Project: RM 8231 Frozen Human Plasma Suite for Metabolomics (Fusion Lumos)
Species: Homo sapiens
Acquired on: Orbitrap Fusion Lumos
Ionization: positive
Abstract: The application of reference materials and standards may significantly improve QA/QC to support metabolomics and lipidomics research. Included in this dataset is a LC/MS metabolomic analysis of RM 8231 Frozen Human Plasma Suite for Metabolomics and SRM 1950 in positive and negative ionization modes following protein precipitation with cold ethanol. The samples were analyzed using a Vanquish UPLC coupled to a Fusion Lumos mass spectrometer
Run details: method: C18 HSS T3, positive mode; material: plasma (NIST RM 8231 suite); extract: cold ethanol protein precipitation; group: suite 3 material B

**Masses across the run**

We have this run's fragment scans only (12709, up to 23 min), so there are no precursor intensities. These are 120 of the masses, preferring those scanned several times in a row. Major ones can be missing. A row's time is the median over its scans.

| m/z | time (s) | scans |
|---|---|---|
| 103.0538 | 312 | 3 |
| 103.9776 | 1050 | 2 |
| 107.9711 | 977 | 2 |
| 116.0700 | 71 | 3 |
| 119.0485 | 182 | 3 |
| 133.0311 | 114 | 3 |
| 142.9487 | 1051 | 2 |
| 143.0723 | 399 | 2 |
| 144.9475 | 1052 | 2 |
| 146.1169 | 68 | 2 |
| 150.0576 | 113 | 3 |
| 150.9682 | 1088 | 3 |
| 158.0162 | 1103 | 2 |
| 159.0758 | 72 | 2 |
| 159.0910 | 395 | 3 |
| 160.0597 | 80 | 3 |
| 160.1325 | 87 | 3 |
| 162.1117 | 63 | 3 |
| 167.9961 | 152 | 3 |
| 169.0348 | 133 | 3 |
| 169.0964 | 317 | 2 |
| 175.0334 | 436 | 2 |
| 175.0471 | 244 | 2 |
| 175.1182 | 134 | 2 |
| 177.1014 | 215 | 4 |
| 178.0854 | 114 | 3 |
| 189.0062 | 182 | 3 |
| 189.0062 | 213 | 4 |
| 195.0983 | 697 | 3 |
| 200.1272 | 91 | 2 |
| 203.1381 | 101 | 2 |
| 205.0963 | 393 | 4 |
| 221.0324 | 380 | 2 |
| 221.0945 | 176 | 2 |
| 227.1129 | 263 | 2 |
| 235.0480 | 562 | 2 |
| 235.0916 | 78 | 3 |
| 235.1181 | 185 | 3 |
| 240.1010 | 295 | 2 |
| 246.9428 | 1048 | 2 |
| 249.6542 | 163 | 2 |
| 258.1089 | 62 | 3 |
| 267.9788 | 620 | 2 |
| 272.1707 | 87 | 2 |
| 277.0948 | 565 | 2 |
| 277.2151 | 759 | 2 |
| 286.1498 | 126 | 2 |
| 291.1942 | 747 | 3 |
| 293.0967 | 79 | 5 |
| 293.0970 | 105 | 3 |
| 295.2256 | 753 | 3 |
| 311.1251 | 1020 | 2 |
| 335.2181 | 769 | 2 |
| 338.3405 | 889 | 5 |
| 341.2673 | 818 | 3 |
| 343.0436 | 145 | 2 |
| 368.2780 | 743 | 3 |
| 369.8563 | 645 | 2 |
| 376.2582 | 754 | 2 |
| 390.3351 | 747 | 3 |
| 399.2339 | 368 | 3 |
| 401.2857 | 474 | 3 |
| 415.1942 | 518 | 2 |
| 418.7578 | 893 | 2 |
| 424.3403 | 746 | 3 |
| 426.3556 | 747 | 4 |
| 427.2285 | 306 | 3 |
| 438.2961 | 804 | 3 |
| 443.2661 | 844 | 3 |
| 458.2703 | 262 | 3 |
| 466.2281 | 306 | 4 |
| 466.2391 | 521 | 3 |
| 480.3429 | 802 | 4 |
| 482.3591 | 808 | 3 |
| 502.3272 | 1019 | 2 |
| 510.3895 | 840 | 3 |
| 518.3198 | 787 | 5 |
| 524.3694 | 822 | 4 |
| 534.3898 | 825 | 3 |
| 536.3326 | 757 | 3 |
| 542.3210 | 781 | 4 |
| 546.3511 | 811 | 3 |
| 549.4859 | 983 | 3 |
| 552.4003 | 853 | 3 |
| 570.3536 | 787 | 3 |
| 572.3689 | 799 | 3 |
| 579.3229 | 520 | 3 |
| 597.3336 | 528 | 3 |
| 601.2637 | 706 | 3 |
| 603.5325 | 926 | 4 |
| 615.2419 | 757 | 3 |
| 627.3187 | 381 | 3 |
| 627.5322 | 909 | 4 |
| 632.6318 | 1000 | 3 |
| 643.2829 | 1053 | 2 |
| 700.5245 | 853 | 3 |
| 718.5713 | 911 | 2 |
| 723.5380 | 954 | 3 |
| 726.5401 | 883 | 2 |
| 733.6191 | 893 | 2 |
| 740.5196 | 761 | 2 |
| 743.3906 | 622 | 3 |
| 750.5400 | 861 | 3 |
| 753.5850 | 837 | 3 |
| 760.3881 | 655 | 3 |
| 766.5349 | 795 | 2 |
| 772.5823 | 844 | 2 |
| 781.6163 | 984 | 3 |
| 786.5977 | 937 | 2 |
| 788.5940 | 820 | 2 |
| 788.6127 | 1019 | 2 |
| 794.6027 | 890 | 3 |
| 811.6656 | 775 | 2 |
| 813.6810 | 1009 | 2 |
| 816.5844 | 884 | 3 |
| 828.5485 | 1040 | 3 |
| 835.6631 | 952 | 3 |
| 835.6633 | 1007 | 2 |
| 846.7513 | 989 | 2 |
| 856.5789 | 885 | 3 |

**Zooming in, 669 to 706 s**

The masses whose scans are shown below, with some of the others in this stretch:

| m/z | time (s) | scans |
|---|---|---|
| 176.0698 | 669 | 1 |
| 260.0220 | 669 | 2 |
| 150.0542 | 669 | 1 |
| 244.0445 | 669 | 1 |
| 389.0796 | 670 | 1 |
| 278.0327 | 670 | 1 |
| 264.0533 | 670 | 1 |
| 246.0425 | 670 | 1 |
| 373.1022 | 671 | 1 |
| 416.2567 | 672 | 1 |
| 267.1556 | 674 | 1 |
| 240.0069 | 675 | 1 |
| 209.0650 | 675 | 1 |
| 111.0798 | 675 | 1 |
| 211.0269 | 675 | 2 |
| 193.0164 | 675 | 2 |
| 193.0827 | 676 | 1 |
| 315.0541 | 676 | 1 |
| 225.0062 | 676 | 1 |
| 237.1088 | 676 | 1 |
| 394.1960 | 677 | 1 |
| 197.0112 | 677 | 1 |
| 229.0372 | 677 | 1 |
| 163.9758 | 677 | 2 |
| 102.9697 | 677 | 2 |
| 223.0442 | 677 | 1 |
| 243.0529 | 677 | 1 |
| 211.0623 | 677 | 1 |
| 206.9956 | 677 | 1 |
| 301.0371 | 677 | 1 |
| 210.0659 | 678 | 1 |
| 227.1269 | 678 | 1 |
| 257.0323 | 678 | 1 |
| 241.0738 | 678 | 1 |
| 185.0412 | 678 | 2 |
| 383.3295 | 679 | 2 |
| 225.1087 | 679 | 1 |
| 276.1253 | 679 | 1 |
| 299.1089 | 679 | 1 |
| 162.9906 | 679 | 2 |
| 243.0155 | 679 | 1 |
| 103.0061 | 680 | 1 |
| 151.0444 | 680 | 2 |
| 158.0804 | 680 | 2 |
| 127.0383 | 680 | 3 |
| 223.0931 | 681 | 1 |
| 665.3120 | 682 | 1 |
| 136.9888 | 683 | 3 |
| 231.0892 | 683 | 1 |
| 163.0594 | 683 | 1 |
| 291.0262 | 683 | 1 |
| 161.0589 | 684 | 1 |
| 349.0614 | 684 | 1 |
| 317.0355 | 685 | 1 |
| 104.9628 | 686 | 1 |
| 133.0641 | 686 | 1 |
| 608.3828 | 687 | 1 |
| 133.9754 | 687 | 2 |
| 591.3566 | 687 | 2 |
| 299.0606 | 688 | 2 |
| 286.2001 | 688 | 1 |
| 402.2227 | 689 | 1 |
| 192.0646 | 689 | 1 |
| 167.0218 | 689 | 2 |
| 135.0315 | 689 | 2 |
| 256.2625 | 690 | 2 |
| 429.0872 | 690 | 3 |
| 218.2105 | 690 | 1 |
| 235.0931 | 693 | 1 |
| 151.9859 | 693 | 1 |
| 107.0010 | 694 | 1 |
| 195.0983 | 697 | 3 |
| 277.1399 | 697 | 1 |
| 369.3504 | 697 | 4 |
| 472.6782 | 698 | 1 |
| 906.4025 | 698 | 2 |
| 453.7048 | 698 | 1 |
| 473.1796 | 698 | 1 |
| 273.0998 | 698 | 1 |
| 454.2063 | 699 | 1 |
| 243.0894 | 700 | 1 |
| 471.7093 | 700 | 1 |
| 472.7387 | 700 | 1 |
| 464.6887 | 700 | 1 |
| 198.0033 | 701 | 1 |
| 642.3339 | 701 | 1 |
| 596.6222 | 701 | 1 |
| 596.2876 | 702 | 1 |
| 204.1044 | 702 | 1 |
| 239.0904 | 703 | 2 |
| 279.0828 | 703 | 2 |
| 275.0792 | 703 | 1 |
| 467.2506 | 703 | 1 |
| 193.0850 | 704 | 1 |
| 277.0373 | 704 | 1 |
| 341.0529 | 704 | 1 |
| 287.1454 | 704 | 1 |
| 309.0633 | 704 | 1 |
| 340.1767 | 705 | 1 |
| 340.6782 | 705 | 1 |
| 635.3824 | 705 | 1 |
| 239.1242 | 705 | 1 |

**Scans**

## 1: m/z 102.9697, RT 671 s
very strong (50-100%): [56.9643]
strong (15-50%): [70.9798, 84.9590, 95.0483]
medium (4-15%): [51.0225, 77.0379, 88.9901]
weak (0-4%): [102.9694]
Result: Reads as calcium adduct ion (CaCH3O3+).

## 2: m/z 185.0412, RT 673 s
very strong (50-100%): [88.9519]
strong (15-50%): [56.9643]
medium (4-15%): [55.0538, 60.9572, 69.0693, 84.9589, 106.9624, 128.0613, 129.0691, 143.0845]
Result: Tentative composition C6H10NaO5+. The call may need more than this one scan. Much of the strong signal is not assigned to this ion.

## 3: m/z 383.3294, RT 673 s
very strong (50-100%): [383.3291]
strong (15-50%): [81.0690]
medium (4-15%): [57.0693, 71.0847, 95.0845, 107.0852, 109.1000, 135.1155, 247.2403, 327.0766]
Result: [M+H]+ of C27H42O; a weak lead is 3,5-cholestadien-7-one, CC(C)CCCC(C)C1CCC2C3C(=O)C=C4C=CCCC4(C)C3CCC12C or something close to it. Likely class: Steroids and steroid derivatives.
Chance of each structure for C27H42O [M+H]+:
- 0.41 3,5-cholestadien-7-one, CC(C)CCCC(C)C1CCC2C3C(=O)C=C4C=CCCC4(C)C3CCC12C
- 0.20 CC(C)CCCC(C)C1CCC2C3=CC=C4CC(=O)CCC4(C)C3CCC21C
- 0.06 CC(C)CCCC(C)C1CCC2C3=CC(=O)C4CC=CCC4(C)C3CCC21C
- 0.33 other
Peak assignments:
- 383.3291 C27H43O+ (precursor)
- 247.2403 C18H31+
- 135.1155 C10H15+
- 109.1000 C8H13+
- 107.0852 C8H11+
- 95.0845 C7H11+
- 81.0690 C6H9+
- 71.0847 C5H11+
- 57.0693 C4H9+

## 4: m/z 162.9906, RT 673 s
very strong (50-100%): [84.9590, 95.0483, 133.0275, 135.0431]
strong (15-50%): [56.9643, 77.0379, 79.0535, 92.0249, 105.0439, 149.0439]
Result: Reads as calcium adduct ion (CaC3H7O5+).

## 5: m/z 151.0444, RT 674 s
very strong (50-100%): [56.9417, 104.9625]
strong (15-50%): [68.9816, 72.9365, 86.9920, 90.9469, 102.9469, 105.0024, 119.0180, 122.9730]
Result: Precursor loses CH4O to 119.0180, C2H6O to 105.0024. No formula scored well. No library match.

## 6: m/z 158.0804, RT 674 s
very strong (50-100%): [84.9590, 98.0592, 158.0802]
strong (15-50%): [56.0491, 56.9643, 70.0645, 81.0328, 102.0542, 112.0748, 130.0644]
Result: Ion C7H12NO3+, likely [M+H]+ of C7H11NO3; structure open.
Peak assignments:
- 158.0802 C7H12NO3+ (precursor)
- 112.0748 C6H10NO+ (CH2O2 lost)
- 102.0542 C4H8NO2+ (C3H4O lost)
- 98.0592 C5H8NO+ (C2H4O2 lost)
- 81.0328 C5H5O+ (C2H7NO2 lost)
- 70.0645 C4H8N+ (C3H4O3 lost)
- 56.0491 C3H6N+

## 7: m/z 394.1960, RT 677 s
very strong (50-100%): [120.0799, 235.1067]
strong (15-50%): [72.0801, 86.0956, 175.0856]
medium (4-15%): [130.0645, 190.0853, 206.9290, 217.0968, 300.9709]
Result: Ion C19H28N3O6+, likely [M+H]+ of C19H27N3O6; structure open.
Peak assignments:
- 235.1067 C12H15N2O3+
- 190.0853 C11H12NO2+
- 175.0856 C10H11N2O+
- 130.0645 C9H8N+
- 120.0799 C8H10N+
- 86.0956 C5H12N+
- 72.0801 C4H10N+

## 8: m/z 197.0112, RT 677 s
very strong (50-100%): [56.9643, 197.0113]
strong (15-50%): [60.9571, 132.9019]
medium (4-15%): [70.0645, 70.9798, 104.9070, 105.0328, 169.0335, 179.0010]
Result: Reads as calcium adduct ion (CaC7H9O4+).

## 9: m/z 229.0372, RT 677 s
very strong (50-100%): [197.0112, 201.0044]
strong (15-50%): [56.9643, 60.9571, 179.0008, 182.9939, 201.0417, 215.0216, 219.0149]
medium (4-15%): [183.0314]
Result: Precursor loses CO to 201.0417, C2H4 to 201.0044, CH4O to 197.0112, C2H6O to 182.9939. No formula scored well. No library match.

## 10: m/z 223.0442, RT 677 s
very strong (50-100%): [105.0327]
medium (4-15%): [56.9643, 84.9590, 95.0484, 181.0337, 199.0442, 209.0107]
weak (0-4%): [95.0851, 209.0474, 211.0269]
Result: Tentative formulas, best first: C7H11O8+, score 0.34. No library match.

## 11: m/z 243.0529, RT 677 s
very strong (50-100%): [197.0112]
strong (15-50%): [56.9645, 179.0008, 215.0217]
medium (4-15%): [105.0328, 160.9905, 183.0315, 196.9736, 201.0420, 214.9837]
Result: Reads as metal adduct ion.

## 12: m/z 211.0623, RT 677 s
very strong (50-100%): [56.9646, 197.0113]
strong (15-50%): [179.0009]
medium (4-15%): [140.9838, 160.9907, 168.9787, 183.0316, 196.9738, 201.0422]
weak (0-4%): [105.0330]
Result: Reads as calcium adduct ion (CaC7H13N3O2+).

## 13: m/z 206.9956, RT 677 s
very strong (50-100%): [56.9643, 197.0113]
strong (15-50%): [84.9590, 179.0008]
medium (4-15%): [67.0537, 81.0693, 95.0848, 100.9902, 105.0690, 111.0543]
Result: Reads as calcium adduct ion (CaC8H7O4+).

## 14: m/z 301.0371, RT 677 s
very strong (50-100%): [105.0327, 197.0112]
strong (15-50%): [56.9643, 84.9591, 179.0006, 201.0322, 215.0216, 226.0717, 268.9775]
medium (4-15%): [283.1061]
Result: No formula scored well. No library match.

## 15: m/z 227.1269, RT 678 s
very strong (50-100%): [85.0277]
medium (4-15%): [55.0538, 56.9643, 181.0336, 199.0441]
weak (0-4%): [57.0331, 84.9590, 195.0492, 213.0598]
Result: Ion C12H19O4+, likely [M+H]+ of C12H18O4; structure open.
Peak assignments:
- 85.0277 C4H5O2+
- 55.0538 C4H7+

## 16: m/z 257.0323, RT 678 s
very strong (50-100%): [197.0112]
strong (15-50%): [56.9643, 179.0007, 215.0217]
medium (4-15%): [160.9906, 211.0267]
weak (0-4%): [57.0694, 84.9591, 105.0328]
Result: Reads as metal adduct ion.

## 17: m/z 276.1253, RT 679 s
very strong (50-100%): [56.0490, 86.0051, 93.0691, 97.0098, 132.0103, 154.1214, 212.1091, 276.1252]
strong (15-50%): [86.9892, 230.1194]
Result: [M+H]+ of C12H21NO4S; best candidate, uncertain: 2-(7-carboxyheptyl)-1,3-thiazolidine-4-carboxylic acid, O=C(O)CCCCCCCC1NC(C(=O)O)CS1. Likely class: Carboxylic acids and derivatives.
Chance of each structure for C12H21NO4S [M+H]+:
- 0.68 2-(7-carboxyheptyl)-1,3-thiazolidine-4-carboxylic acid, O=C(O)CCCCCCCC1NC(C(=O)O)CS1
- 0.32 other
Peak assignments:
- 276.1252 C12H22NO4S+ (precursor)
- 230.1194 C11H20NO2S+ (CH2O2 lost)
- 212.1091 C11H18NOS+ (CH2O2 + H2O lost)
- 154.1214 C9H16NO+
- 132.0103 C4H6NO2S+
- 97.0098 C5H5S+
- 93.0691 C7H9+
- 86.9892 C3H3OS+
- 86.0051 C3H4NS+
- 56.0490 C3H6N+

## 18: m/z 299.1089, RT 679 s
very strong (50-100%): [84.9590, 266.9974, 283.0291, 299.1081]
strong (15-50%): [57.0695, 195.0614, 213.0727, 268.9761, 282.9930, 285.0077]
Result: Tentative composition C12H20NaO7+. The call may need more than this one scan.

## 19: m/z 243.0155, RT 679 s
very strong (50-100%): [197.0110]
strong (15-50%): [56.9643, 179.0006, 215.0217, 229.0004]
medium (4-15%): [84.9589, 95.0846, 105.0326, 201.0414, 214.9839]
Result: Precursor loses C2H4 to 214.9839. No formula scored well. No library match.

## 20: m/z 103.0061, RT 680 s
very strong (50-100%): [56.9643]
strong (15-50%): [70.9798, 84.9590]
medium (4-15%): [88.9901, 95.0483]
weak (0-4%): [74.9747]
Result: Reads as inorganic or metal-containing ion.

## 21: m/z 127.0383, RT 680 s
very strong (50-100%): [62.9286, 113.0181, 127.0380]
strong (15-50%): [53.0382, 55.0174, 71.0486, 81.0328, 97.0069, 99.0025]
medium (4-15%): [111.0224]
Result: Tentative composition C6H7O3+.

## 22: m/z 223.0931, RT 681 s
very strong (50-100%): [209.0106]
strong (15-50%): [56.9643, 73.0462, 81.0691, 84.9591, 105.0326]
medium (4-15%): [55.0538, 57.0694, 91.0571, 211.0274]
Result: Ion C10H16NaO4+, likely [M+Na]+ of C10H16O4; structure open. Much of the strong signal is not assigned to this ion.

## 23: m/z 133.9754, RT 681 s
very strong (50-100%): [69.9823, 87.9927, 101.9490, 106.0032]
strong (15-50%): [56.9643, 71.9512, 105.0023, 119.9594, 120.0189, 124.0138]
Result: Precursor loses CH4O to 101.9490. No formula scored well. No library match.

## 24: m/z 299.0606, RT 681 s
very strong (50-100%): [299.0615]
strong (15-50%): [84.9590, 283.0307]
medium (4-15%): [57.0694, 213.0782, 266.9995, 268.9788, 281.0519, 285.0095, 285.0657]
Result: Low-mass fragments fit 57.0694 C4H9+. No formula scored well. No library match.

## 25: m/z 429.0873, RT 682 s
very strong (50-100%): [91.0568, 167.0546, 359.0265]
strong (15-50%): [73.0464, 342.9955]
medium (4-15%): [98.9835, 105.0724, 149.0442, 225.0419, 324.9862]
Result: Reads as siloxane background ion.

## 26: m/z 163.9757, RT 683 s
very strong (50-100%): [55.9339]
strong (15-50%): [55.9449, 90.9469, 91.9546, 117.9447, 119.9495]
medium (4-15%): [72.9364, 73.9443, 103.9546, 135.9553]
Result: Reads as inorganic or metal-containing ion.

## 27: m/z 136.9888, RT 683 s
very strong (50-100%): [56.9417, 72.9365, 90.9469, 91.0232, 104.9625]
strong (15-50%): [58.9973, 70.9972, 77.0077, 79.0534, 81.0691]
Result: Reads as iron adduct ion (FeC2H9O3+).

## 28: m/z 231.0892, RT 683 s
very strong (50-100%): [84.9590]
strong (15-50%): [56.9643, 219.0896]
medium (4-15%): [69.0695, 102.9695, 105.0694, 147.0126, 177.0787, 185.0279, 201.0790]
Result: Reads as calcium adduct ion (CaC9H19O4+).

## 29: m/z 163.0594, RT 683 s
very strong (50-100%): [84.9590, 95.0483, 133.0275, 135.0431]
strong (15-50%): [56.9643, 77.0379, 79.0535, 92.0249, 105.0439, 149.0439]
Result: Tentative composition C6H11O5+.

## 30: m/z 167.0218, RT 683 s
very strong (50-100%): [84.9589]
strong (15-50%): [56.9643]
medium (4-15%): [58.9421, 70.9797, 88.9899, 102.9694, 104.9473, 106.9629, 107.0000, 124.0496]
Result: Reads as inorganic or metal-containing ion.

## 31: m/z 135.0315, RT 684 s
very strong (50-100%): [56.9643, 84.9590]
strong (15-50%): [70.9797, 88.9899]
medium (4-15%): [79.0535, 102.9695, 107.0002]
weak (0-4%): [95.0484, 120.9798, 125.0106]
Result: Precursor loses C2H4 to 107.0002, C2H6O to 88.9899. No formula scored well. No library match.

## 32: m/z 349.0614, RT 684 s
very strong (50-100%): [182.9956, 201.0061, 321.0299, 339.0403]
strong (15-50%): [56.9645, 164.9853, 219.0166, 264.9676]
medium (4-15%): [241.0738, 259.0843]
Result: Reads as metal adduct ion.

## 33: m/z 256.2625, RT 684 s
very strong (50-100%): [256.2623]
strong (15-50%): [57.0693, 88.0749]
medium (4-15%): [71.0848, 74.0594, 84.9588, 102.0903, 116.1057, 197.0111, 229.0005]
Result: [M+H]+ of C16H33NO; probably Palmitamide, CCCCCCCCCCCCCCCC(N)=O or a near isomer.
Chance of each structure for C16H33NO [M+H]+:
- 0.43 Palmitamide, CCCCCCCCCCCCCCCC(N)=O
- 0.57 other
Peak assignments:
- 256.2623 C16H34NO+ (precursor)
- 116.1057 C6H14NO+
- 102.0903 C5H12NO+
- 88.0749 C4H10NO+
- 74.0594 C3H8NO+
- 71.0848 C5H11+
- 57.0693 C4H9+

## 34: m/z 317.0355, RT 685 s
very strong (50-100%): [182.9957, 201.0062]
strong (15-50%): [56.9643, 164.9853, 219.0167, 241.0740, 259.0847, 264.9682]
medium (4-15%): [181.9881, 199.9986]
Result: Reads as calcium adduct ion (CaC11H17O6S+).

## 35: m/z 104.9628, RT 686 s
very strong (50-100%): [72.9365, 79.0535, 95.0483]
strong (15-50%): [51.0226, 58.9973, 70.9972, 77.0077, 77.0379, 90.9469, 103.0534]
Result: Precursor loses CH4O to 72.9365. No formula scored well. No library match.

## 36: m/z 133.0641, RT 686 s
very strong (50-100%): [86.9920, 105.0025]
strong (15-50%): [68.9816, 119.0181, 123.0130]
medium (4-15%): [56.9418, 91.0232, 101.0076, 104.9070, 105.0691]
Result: The ion is C9H9O+. May be an in-source fragment. Much of the strong signal is not assigned to this ion.

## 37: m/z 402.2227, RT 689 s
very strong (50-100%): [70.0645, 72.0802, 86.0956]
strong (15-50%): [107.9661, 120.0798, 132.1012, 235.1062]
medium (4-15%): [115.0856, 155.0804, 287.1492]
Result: Low-mass fragments fit 155.0804 C7H11N2O2+, 132.1012 C6H14NO2+, 120.0798 C8H10N+, 115.0856 C5H11N2O+, 86.0956 C5H12N+, 72.0802 C4H10N+, 70.0645 C4H8N+. Tentative formulas, best first: C19H36N3O2S2+, score 0.10. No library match.

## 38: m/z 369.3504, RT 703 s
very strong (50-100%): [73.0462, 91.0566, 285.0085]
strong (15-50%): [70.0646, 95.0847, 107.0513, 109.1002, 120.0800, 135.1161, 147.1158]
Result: Low-mass fragments fit 147.1158 C11H15+, 135.1161 C10H15+, 120.0800 C8H10N+, 109.1002 C8H13+, 95.0847 C7H11+, 70.0646 C4H8N+. No formula scored well. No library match.

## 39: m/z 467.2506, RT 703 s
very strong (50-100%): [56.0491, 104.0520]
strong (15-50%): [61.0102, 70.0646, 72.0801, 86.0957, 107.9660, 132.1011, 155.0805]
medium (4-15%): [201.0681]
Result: Low-mass fragments fit 155.0805 C7H11N2O2+, 132.1011 C6H14NO2+, 86.0957 C5H12N+, 72.0801 C4H10N+, 70.0646 C4H8N+, 56.0491 C3H6N+. No formula scored well. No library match.

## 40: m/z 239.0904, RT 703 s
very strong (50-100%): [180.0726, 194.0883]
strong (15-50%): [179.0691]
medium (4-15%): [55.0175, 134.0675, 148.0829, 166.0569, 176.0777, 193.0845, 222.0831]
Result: The ion is C12H15O5+. A better scan would help confirm this. Much of the strong signal is not assigned to this ion.

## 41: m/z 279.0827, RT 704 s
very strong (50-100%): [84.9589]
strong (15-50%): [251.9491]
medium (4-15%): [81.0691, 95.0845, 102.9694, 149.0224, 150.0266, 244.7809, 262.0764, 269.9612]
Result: The ion is C12H16NaO6+. A better scan would help confirm this. Much of the strong signal is not assigned to this ion.

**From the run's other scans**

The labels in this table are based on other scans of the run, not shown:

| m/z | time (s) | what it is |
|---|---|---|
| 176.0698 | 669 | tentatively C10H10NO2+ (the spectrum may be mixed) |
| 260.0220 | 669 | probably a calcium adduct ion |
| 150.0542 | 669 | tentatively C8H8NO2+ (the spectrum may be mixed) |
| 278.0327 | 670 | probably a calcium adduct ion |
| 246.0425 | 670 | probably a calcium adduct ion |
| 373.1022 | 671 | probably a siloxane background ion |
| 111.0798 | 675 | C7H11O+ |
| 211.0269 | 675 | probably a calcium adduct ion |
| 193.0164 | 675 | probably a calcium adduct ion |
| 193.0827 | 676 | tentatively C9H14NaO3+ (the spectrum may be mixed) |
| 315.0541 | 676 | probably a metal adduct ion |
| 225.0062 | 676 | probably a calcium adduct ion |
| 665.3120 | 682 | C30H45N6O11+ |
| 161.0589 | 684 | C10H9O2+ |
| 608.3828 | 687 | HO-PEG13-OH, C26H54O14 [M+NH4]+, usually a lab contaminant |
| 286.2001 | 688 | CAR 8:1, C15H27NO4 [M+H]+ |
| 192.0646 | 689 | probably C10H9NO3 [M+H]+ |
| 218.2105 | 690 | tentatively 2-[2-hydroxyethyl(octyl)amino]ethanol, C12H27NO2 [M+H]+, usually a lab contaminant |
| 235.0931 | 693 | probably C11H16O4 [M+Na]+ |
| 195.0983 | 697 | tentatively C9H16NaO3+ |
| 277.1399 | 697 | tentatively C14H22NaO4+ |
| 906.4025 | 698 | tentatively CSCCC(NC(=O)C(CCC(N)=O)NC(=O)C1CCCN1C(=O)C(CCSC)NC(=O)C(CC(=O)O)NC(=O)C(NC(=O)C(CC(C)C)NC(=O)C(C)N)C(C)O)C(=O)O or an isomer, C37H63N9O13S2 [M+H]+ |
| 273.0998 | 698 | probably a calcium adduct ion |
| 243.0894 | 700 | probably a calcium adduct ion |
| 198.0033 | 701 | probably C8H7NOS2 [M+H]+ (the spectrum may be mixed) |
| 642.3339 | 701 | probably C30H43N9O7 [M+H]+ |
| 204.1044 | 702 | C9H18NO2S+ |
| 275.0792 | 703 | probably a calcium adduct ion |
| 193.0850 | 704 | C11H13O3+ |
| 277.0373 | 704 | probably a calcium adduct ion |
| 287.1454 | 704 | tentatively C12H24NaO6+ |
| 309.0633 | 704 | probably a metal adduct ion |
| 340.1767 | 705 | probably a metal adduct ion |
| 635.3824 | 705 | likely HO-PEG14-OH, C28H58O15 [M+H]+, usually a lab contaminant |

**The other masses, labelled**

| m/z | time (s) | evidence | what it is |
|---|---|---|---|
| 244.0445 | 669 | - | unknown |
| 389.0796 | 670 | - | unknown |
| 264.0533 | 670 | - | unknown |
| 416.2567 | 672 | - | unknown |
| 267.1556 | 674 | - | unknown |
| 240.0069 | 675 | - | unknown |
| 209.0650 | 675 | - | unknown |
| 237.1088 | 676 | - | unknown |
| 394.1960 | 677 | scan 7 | probably C19H27N3O6 [M+H]+ |
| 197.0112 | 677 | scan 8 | probably a calcium adduct ion |
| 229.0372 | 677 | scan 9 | unknown |
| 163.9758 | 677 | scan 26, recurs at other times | probably an inorganic or metal-containing ion (perhaps background, or a peak's tail) |
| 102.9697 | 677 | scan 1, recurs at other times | probably a calcium adduct ion (perhaps background, or a peak's tail) |
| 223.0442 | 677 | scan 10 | unknown |
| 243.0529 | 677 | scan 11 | probably a metal adduct ion |
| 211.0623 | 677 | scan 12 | probably a calcium adduct ion |
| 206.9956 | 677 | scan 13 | probably a calcium adduct ion |
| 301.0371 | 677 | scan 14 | unknown |
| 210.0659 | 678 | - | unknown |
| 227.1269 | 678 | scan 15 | probably C12H18O4 [M+H]+ |
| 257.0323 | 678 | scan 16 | probably a metal adduct ion |
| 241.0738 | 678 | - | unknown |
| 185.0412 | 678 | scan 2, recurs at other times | tentatively C6H10NaO5+ (the spectrum may be mixed) (perhaps background, or a peak's tail) |
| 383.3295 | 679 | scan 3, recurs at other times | tentatively 3,5-cholestadien-7-one or an isomer, C27H42O [M+H]+ (perhaps background, or a peak's tail) |
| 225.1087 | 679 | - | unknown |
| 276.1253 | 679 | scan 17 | tentatively 2-(7-carboxyheptyl)-1,3-thiazolidine-4-carboxylic acid, C12H21NO4S [M+H]+ |
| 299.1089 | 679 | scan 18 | tentatively C12H20NaO7+ |
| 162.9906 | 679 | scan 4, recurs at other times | probably a calcium adduct ion (perhaps background, or a peak's tail) |
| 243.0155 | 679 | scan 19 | unknown |
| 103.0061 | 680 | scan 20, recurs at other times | probably an inorganic or metal-containing ion (perhaps background, or a peak's tail) |
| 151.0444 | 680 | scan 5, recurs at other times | unknown (perhaps background, or a peak's tail) |
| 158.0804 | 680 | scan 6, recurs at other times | probably C7H11NO3 [M+H]+ (perhaps background, or a peak's tail) |
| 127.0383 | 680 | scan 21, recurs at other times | tentatively C6H7O3+ (perhaps background, or a peak's tail) |
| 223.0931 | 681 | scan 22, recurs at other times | probably C10H16O4 [M+Na]+ (the spectrum may be mixed) (perhaps background, or a peak's tail) |
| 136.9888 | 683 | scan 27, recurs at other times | probably an iron adduct ion (perhaps background, or a peak's tail) |
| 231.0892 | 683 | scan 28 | probably a calcium adduct ion |
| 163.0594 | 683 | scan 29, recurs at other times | tentatively C6H11O5+ (perhaps background, or a peak's tail) |
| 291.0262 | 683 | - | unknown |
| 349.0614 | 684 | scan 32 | probably a metal adduct ion |
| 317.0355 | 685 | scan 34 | probably a calcium adduct ion |
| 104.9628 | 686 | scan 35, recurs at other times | unknown (perhaps background, or a peak's tail) |
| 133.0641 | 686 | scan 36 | probably C9H9O+ (the spectrum may be mixed) |
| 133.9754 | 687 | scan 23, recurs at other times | unknown (perhaps background, or a peak's tail) |
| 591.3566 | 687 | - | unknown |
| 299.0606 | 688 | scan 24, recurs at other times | unknown (perhaps background, or a peak's tail) |
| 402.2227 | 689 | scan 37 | unknown |
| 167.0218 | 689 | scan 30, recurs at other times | probably an inorganic or metal-containing ion (perhaps background, or a peak's tail) |
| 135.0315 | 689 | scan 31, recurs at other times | unknown (perhaps background, or a peak's tail) |
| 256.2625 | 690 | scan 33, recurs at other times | likely Palmitamide or an isomer, C16H33NO [M+H]+, usually a lab contaminant (perhaps background, or a peak's tail) |
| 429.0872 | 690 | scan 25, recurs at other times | probably a siloxane background ion (perhaps background, or a peak's tail) |
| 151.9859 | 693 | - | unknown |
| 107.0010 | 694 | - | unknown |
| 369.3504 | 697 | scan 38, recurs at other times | unknown (perhaps background, or a peak's tail) |
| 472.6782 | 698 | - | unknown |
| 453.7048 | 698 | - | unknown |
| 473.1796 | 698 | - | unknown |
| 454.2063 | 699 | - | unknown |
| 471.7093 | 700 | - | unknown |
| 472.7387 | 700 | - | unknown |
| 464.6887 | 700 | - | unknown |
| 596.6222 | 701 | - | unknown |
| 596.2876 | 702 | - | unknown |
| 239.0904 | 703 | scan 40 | probably C12H15O5+ (the spectrum may be mixed) |
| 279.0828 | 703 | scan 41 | probably C12H16NaO6+ (the spectrum may be mixed) |
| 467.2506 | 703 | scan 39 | unknown |
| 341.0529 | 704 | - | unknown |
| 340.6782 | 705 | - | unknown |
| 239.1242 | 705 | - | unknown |